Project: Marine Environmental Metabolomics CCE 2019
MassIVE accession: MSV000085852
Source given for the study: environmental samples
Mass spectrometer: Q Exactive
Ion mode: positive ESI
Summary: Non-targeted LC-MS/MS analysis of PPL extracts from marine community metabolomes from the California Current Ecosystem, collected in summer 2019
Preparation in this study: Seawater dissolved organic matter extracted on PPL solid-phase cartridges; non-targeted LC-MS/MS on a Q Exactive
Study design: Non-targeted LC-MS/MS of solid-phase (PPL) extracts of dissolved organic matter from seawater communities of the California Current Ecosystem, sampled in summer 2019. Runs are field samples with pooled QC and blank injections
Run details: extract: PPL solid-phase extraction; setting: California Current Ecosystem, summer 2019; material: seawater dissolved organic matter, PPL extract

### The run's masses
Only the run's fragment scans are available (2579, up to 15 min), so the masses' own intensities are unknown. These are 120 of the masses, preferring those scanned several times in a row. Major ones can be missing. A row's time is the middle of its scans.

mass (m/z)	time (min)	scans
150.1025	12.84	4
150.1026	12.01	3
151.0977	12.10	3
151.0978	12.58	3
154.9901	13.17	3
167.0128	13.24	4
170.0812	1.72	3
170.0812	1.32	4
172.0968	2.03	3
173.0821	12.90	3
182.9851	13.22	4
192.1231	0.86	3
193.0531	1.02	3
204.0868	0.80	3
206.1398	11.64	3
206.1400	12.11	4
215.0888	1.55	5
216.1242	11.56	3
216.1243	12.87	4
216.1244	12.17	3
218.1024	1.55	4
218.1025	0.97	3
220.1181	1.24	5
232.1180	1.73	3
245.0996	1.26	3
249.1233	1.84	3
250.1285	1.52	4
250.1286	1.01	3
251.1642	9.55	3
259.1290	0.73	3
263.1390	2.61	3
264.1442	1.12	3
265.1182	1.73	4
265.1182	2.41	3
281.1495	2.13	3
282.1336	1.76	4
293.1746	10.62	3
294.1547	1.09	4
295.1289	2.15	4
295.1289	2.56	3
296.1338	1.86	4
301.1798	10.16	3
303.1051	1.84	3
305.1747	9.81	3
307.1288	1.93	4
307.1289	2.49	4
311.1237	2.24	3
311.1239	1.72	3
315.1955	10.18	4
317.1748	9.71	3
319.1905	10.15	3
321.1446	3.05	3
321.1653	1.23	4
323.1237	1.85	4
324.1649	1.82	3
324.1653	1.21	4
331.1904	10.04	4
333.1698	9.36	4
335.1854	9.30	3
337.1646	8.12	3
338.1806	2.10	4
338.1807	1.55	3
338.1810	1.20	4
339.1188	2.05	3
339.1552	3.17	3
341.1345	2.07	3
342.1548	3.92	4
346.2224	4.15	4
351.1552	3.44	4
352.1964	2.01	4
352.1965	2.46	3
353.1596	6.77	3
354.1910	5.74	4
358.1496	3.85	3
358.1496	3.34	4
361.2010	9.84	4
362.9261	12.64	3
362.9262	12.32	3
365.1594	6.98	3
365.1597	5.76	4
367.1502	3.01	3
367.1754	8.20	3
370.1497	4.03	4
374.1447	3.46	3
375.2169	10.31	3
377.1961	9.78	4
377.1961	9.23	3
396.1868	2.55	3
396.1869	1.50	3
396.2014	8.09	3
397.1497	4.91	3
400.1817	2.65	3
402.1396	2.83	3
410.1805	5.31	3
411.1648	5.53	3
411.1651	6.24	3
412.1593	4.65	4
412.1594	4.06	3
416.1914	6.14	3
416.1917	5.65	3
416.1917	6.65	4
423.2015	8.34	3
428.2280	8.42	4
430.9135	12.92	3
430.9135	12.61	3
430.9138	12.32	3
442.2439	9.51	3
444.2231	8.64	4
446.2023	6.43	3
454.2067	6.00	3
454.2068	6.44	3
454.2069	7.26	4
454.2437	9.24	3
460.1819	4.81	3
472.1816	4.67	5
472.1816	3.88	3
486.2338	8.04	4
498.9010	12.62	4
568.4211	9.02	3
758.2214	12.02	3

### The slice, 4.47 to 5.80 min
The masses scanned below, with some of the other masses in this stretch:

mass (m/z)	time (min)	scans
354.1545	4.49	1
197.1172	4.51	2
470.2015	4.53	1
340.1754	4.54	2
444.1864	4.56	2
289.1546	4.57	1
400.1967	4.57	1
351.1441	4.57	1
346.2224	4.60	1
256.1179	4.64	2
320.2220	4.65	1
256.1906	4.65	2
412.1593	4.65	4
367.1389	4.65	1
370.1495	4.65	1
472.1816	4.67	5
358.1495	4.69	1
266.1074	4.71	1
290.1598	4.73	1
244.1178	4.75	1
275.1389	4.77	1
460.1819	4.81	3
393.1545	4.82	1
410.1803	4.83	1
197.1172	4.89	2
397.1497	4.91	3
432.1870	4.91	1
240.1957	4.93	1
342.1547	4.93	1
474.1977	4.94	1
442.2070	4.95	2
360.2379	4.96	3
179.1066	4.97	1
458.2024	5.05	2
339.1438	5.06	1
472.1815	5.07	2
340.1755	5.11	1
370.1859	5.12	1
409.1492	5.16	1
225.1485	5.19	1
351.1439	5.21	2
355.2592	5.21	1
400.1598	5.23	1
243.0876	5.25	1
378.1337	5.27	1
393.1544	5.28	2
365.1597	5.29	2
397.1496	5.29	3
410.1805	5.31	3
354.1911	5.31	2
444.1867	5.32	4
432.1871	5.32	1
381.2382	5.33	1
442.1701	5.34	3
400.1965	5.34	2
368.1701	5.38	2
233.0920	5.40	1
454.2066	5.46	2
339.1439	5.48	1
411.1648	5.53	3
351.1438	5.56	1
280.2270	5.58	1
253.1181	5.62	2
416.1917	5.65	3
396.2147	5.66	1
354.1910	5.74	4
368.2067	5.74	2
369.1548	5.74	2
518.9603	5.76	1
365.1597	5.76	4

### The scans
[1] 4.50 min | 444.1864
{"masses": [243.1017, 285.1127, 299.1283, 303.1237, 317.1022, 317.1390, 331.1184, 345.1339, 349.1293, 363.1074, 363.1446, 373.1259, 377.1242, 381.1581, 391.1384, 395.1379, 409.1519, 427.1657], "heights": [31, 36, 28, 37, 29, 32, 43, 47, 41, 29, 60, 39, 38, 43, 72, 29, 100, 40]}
C20H30NO10+; most likely C20H26O10 as [M+NH4]+. No structure assigned.
Assigned peaks:
377.1242 C19H21O8+
363.1446 C19H23O7+
363.1074 C18H19O8+
349.1293 C18H21O7+
345.1339 C19H21O6+
331.1184 C18H19O6+
317.1390 C18H21O5+
317.1022 C17H17O6+
303.1237 C17H19O5+
299.1283 C18H19O4+
285.1127 C17H17O4+
243.1017 C15H15O3+

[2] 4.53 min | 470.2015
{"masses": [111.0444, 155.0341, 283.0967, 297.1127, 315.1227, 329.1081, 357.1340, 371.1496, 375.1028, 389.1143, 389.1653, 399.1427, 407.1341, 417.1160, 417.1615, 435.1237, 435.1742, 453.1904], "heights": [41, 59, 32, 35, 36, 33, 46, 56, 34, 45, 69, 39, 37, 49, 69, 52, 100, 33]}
Ion formula C22H32NO10+; adduct and structure open.

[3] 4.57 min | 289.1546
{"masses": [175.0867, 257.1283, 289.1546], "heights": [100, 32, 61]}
C16H21N2O3+; most likely C16H20N2O3 as [M+H]+. No structure assigned. A better scan would help confirm this.
Assigned peaks:
289.1546 precursor
257.1283 C15H17N2O2+ (CH4O lost)
175.0867 C10H11N2O+

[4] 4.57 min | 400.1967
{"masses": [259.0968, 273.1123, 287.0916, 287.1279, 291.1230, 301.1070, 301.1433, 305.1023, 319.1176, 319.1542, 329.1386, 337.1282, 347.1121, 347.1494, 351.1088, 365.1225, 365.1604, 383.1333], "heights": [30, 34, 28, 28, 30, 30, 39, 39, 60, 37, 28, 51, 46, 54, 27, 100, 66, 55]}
C19H30NO8+; most likely C19H26O8 as [M+NH4]+. No structure assigned.
Assigned peaks:
365.1604 C19H25O7+ (H2O + NH3 lost)
347.1494 C19H23O6+ (2 H2O + NH3 lost)
337.1282 C17H21O7+
329.1386 C19H21O5+
319.1542 C18H23O5+
319.1176 C17H19O6+
305.1023 C16H17O6+
301.1433 C18H21O4+
301.1070 C17H17O5+
291.1230 C16H19O5+
287.1279 C17H19O4+
287.0916 C16H15O5+
273.1123 C16H17O4+

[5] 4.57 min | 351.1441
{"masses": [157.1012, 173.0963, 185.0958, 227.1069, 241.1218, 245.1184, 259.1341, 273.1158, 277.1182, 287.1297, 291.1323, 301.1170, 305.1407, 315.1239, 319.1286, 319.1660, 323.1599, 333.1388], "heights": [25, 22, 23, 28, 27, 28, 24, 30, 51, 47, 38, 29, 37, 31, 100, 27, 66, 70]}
Precursor loses 2 H2O to 315.1239, CH2O2 + H2O to 287.1297. Small ions: 157.1012 C12H13+. No confident formula. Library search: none.

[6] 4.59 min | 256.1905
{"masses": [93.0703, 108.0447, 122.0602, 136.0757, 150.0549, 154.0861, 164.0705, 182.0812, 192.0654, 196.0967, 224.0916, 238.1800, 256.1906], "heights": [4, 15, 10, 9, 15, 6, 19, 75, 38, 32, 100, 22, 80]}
Best ion formula, uncertain: C14H26NO3+. A better scan would help confirm this. Some main peaks are unassigned, so the spectrum may be mixed.

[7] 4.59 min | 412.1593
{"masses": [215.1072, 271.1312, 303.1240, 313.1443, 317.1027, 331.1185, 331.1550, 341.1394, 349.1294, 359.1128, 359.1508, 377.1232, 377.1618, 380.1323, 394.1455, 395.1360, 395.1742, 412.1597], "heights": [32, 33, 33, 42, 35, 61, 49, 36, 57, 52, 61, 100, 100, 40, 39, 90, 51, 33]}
C19H26NO9+; most likely C19H22O9 as [M+NH4]+. No structure assigned.
Assigned peaks:
412.1597 precursor
395.1360 C19H23O9+ (NH3 lost)
377.1232 C19H21O8+ (H2O + NH3 lost)
359.1128 C19H19O7+ (2 H2O + NH3 lost)
349.1294 C18H21O7+ (CH5NO2 lost)
331.1185 C18H19O6+
317.1027 C17H17O6+
303.1240 C17H19O5+
215.1072 C14H15O2+

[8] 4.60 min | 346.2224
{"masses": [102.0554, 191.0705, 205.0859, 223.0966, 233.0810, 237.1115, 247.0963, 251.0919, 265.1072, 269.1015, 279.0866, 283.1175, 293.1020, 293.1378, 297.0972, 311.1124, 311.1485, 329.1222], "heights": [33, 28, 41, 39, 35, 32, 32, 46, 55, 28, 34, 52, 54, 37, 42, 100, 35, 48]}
Likely calcium adduct ion: CaC12H35N4O3Na+.

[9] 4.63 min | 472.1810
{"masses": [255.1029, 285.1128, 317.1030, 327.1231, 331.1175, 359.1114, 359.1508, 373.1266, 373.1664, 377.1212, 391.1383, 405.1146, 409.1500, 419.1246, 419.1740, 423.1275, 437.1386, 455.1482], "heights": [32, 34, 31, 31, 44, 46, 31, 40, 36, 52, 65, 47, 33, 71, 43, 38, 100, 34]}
C21H30NO11+; most likely C21H26O11 as [M+NH4]+. No structure assigned.

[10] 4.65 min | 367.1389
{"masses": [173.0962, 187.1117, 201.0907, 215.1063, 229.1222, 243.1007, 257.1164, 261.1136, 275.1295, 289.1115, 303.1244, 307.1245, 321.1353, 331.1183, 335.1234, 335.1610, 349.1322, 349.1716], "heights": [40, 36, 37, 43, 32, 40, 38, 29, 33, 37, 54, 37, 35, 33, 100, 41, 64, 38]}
Precursor loses 2 H2O to 331.1183, CH2O2 to 321.1353, CH2O2 + H2O to 303.1244. No confident formula. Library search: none.

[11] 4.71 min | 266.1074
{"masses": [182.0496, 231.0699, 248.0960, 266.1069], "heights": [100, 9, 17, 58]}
[M+H]+ of C11H15N5OS, probably CSc1nc(NCC=C(C)CO)c2[nH]cnc2n1. Likely class: Imidazopyrimidines.
Chance of each structure for C11H15N5OS [M+H]+:
CSc1nc(NCC=C(C)CO)c2[nH]cnc2n1 0.80
not listed 0.20
Assigned peaks:
266.1069 precursor
231.0699 C11H11N4S+ (H2O + NH3 lost)
182.0496 C6H8N5S+ from *Nc1nc(SC)nc2nc[nH]c12

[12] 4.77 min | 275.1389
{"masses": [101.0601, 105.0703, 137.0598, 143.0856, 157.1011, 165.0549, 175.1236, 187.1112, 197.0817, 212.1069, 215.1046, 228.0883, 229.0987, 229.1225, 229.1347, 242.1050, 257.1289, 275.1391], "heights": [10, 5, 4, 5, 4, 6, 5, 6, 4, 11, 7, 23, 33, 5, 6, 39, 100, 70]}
C15H19N2O3+; most likely C15H18N2O3 as [M+H]+. No structure assigned.
Assigned peaks:
275.1391 precursor
257.1289 C15H17N2O2+ (H2O lost)
242.1050 C14H14N2O2+•
229.1347 C14H17N2O+ (CH2O2 lost)
229.0987 C13H13N2O2+ (C2H6O lost)
212.1069 C14H14NO+ (CH5NO2 lost)
175.1236 C11H15N2+
165.0549 C9H9O3+
157.1011 C12H13+
143.0856 C11H11+
137.0598 C8H9O2+
105.0703 C8H9+
101.0601 C5H9O2+

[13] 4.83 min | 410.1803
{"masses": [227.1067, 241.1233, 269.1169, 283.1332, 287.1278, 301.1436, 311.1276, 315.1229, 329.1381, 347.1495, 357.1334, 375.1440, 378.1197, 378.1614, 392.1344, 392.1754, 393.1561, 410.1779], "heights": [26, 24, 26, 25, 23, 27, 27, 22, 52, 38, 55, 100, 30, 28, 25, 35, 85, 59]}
Precursor loses H2O + NH3 to 375.1440. Tentative formulas, best first: C20H28NO8+, score 0.77. Assuming C20H28NO8+: assigned product ions: 393.1561 C20H25O8+, 375.1440 C20H23O7+, 357.1334 C20H21O6+, 347.1495 C19H23O6+, 329.1381 C19H21O5+, 315.1229 C18H19O5+, 311.1276 C19H19O4+, 301.1436 C18H21O4+, 287.1278 C17H19O4+, 283.1332 C18H19O3+, 269.1169 C17H17O3+, 241.1233 C16H17O2+, 227.1067 C15H15O2+. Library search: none.

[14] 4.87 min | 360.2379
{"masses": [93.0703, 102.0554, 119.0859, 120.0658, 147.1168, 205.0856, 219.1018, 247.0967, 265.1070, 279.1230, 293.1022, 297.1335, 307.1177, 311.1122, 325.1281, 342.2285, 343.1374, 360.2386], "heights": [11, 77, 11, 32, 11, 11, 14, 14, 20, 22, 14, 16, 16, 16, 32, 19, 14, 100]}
C18H34NO6+; most likely C18H33NO6 as [M+H]+. No structure assigned.

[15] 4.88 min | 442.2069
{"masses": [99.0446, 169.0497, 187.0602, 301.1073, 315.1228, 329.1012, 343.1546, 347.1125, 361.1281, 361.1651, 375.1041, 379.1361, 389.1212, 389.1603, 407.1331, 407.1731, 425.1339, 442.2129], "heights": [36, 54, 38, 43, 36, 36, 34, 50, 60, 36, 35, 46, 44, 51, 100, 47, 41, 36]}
C21H32NO9+; most likely C21H28O9 as [M+NH4]+. No structure assigned.
Assigned peaks:
442.2129 precursor
389.1603 C21H25O7+ (2 H2O + NH3 lost)
361.1651 C20H25O6+
361.1281 C19H21O7+
347.1125 C18H19O7+
343.1546 C20H23O5+
315.1228 C18H19O5+
187.0602 C8H11O5+
169.0497 C8H9O4+
99.0446 C5H7O2+

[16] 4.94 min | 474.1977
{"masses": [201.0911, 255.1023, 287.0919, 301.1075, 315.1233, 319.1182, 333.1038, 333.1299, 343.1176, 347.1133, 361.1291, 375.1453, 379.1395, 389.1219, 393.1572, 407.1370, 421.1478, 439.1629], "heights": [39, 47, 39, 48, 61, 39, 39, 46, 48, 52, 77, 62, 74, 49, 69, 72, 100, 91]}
C21H32NO11+; most likely C21H28O11 as [M+NH4]+. No structure assigned.

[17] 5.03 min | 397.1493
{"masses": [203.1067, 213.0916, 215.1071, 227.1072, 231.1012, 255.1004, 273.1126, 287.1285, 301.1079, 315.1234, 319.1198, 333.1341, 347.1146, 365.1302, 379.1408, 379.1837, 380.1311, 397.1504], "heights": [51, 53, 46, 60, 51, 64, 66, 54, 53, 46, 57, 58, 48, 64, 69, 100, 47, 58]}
C19H25O9+; most likely C19H24O9 as [M+H]+. No structure assigned.
Assigned peaks:
397.1504 precursor
379.1408 C19H23O8+ (H2O lost)
333.1341 C18H21O6+ (CH2O2 + H2O lost)
315.1234 C18H19O5+
301.1079 C17H17O5+
287.1285 C17H19O4+
273.1126 C16H17O4+
227.1072 C15H15O2+
215.1071 C14H15O2+
213.0916 C14H13O2+
203.1067 C13H15O2+

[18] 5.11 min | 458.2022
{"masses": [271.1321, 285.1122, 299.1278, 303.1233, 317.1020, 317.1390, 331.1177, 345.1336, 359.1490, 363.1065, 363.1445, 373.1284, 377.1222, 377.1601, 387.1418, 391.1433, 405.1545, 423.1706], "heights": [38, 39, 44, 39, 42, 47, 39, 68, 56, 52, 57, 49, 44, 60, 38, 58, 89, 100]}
C21H32NO10+; most likely C21H28O10 as [M+NH4]+. No structure assigned.

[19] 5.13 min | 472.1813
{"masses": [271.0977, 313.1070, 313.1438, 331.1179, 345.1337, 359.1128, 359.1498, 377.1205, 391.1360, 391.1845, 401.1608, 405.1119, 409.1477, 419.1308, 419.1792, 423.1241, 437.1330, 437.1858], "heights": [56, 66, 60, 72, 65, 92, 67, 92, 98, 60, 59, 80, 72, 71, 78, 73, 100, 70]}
Ion formula C21H30NO11+; adduct and structure open.

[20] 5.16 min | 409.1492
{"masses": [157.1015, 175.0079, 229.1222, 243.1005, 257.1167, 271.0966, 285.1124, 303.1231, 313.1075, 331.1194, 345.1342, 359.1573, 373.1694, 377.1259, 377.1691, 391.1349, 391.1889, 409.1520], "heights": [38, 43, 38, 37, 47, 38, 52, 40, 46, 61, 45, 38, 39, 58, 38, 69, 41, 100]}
C20H25O9+; most likely C20H24O9 as [M+H]+. No structure assigned.
Assigned peaks:
409.1520 precursor
345.1342 C19H21O6+ (CH2O2 + H2O lost)
331.1194 C18H19O6+ (C2H6O3 lost)
313.1075 C18H17O5+
303.1231 C17H19O5+
285.1124 C17H17O4+
271.0966 C16H15O4+
229.1222 C15H17O2+
157.1015 C12H13+

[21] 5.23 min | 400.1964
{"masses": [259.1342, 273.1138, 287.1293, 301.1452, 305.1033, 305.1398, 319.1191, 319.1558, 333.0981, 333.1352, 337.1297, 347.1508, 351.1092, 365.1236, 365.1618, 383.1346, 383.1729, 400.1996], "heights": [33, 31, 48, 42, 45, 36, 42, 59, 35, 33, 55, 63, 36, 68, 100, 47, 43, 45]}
C19H30NO8+; most likely C19H26O8 as [M+NH4]+. No structure assigned.
Assigned peaks:
400.1996 precursor
347.1508 C19H23O6+ (2 H2O + NH3 lost)
337.1297 C17H21O7+
333.1352 C18H21O6+
319.1558 C18H23O5+
319.1191 C17H19O6+
305.1398 C17H21O5+
305.1033 C16H17O6+
301.1452 C18H21O4+
287.1293 C17H19O4+
273.1138 C16H17O4+
259.1342 C16H19O3+

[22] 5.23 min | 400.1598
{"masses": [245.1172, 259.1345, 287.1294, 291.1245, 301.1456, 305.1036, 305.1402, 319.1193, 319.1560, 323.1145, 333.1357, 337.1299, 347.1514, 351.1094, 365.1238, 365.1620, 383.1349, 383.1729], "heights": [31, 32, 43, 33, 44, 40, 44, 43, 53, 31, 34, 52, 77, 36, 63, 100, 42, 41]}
C18H26NO9+; most likely C18H22O9 as [M+NH4]+. No structure assigned.
Assigned peaks:
383.1349 C18H23O9+ (NH3 lost)
365.1238 C18H21O8+ (H2O + NH3 lost)
351.1094 C17H19O8+
337.1299 C17H21O7+ (CH5NO2 lost)
319.1193 C17H19O6+
305.1036 C16H17O6+
291.1245 C16H19O5+
287.1294 C17H19O4+
259.1345 C16H19O3+
245.1172 C15H17O3+

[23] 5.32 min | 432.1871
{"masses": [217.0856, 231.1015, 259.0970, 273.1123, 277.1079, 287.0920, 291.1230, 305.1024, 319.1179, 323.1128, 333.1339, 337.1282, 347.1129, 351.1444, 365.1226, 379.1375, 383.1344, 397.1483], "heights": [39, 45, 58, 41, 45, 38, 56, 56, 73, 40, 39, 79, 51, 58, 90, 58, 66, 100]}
C19H30NO10+; most likely C19H26O10 as [M+NH4]+. No structure assigned.
Assigned peaks:
383.1344 C18H23O9+
351.1444 C18H23O7+
347.1129 C18H19O7+
337.1282 C17H21O7+
333.1339 C18H21O6+
323.1128 C16H19O7+
319.1179 C17H19O6+
305.1024 C16H17O6+
291.1230 C16H19O5+
287.0920 C16H15O5+
273.1123 C16H17O4+
231.1015 C14H15O3+
217.0856 C13H13O3+

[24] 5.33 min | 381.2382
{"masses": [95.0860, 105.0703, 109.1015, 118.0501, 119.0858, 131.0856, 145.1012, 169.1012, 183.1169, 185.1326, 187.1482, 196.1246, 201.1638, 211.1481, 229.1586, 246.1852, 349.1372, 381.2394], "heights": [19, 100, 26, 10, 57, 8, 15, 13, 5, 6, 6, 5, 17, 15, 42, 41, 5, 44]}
Tentative formulas, best first: C20H33N2O5+, score 0.75. The first would be C20H32N2O5 as [M+H]+. Assuming C20H33N2O5+: fragment formulas: 246.1852 C16H24NO+, 229.1586 C16H21O+, 201.1638 C15H21+, 187.1482 C14H19+, 185.1326 C14H17+, 183.1169 C14H15+, 169.1012 C13H13+, 131.0856 C10H11+, 119.0858 C9H11+, 118.0501 C4H8NO3+, 109.1015 C8H13+, 105.0703 C8H9+, 95.0860 C7H11+. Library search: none.

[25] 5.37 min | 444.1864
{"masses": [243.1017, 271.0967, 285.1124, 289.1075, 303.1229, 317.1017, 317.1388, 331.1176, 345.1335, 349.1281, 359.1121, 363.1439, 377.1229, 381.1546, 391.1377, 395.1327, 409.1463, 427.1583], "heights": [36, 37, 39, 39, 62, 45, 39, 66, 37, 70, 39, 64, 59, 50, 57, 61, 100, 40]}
C20H30NO10+; most likely C20H26O10 as [M+NH4]+. No structure assigned.
Assigned peaks:
381.1546 C19H25O8+ (CH5NO2 lost)
377.1229 C19H21O8+
363.1439 C19H23O7+
349.1281 C18H21O7+
345.1335 C19H21O6+
331.1176 C18H19O6+
317.1388 C18H21O5+
303.1229 C17H19O5+
285.1124 C17H17O4+
243.1017 C15H15O3+

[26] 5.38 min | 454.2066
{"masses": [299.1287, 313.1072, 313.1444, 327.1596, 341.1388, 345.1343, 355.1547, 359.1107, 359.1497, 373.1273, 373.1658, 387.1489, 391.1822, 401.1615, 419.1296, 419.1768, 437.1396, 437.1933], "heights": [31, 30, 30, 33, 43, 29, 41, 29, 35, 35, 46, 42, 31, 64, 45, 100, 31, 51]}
Best ion formula, uncertain: C22H32NO9+. This ion alone may not settle the call.

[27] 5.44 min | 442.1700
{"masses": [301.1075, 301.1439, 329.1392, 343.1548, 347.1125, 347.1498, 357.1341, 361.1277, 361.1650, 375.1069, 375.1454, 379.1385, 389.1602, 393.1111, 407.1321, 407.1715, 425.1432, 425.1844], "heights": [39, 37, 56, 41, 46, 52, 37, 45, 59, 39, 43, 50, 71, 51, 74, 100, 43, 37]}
C20H28NO10+; most likely C20H24O10 as [M+NH4]+. No structure assigned.

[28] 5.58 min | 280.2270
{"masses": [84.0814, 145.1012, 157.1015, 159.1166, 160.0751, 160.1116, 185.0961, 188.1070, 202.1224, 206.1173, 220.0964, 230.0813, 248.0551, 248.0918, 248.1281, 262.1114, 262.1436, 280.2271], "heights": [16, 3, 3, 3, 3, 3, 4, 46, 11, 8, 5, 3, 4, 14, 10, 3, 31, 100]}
Best ion formula, uncertain: C17H30NO2+. This spectrum alone may not be enough to confirm it.

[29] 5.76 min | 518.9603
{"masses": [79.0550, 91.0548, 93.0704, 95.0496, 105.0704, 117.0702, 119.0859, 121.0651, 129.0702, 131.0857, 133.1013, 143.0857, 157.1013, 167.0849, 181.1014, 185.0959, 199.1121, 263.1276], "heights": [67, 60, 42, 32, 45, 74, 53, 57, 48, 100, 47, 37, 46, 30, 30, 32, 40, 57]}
Small ions: 157.1013 C12H13+, 143.0857 C11H11+, 133.1013 C10H13+, 131.0857 C10H11+, 129.0702 C10H9+, 121.0651 C8H9O+, 119.0859 C9H11+, 117.0702 C9H9+, 105.0704 C8H9+, 95.0496 C6H7O+, 93.0704 C7H9+, 91.0548 C7H7+. Often a marker: 91.0548 (benzyl or tropylium); isomers are possible. No confident formula. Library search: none.

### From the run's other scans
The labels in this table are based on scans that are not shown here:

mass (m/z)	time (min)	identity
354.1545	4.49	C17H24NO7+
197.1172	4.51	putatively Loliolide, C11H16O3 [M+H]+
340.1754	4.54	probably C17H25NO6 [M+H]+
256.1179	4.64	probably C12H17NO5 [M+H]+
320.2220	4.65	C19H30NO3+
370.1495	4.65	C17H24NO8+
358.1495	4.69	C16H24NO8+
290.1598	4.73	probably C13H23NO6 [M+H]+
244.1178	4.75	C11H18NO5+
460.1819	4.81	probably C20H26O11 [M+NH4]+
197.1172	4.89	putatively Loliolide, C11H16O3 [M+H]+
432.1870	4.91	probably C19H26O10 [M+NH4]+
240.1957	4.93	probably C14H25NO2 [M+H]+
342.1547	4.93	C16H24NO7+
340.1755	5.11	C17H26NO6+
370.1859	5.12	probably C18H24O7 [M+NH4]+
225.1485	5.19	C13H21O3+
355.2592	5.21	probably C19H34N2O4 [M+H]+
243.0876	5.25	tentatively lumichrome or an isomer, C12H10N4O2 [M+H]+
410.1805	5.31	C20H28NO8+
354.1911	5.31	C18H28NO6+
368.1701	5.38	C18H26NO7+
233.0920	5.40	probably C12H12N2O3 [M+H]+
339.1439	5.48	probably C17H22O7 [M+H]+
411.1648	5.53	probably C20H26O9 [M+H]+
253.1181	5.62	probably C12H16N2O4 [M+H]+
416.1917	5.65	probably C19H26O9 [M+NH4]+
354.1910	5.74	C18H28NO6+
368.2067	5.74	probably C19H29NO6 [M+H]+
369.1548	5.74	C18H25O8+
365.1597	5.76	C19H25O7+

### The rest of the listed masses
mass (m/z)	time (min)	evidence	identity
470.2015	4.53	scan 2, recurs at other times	probably C22H32NO10+ (perhaps background, or a peak's tail)
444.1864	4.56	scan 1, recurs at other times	probably C20H26O10 [M+NH4]+ (perhaps background, or a peak's tail)
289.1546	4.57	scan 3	probably C16H20N2O3 [M+H]+
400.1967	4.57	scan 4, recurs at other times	probably C19H26O8 [M+NH4]+ (perhaps background, or a peak's tail)
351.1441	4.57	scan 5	unassigned
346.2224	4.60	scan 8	probably a calcium adduct ion
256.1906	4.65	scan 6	tentatively C14H26NO3+ (the spectrum may be mixed)
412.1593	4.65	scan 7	probably C19H22O9 [M+NH4]+
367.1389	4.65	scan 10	unassigned
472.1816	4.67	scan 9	probably C21H26O11 [M+NH4]+
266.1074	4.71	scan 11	likely CSc1nc(NCC=C(C)CO)c2[nH]cnc2n1, C11H15N5OS [M+H]+
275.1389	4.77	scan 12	probably C15H18N2O3 [M+H]+
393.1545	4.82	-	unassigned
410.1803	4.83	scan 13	unassigned
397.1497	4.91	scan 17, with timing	probably [M+H-H2O]+ of the molecule that gives 432.1870 (C19H26O10)
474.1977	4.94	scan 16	probably C21H28O11 [M+NH4]+
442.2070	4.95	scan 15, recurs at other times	probably C21H28O9 [M+NH4]+ (perhaps background, or a peak's tail)
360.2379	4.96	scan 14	probably C18H33NO6 [M+H]+
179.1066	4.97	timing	probably [M+H-H2O]+ of the molecule that gives 197.1172 (putatively Loliolide)
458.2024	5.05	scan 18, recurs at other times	probably C21H28O10 [M+NH4]+ (perhaps background, or a peak's tail)
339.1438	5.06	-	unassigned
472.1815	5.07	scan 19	probably C21H30NO11+
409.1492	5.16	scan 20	probably C20H24O9 [M+H]+
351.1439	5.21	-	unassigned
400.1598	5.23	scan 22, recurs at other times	probably C18H22O9 [M+NH4]+ (perhaps background, or a peak's tail)
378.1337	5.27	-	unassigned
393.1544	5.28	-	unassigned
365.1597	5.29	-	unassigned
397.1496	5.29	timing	probably [M+H-H2O]+ of the molecule that gives 432.1871 (C19H26O10)
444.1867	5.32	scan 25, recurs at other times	probably C20H26O10 [M+NH4]+ (perhaps background, or a peak's tail)
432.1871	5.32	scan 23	probably C19H26O10 [M+NH4]+
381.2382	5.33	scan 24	unassigned
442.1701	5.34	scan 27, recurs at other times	probably C20H24O10 [M+NH4]+ (perhaps background, or a peak's tail)
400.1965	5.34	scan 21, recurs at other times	probably C19H26O8 [M+NH4]+ (perhaps background, or a peak's tail)
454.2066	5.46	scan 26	tentatively C22H32NO9+
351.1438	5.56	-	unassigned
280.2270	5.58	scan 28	tentatively C17H30NO2+
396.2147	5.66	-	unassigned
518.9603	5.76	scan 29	unassigned

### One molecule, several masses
- At 4.89 min, 2 masses probably come from one molecule, putatively Loliolide (C11H16O3): 197.1172 [M+H]+ and 179.1066 [M+H-H2O]+.
- At 4.91 min, 2 masses probably come from one molecule, C19H26O10: 432.1870 [M+NH4]+ and 397.1497 [M+H-H2O]+.
- At 5.32 min, 2 masses probably come from one molecule, C19H26O10: 432.1871 [M+NH4]+ and 397.1496 [M+H-H2O]+.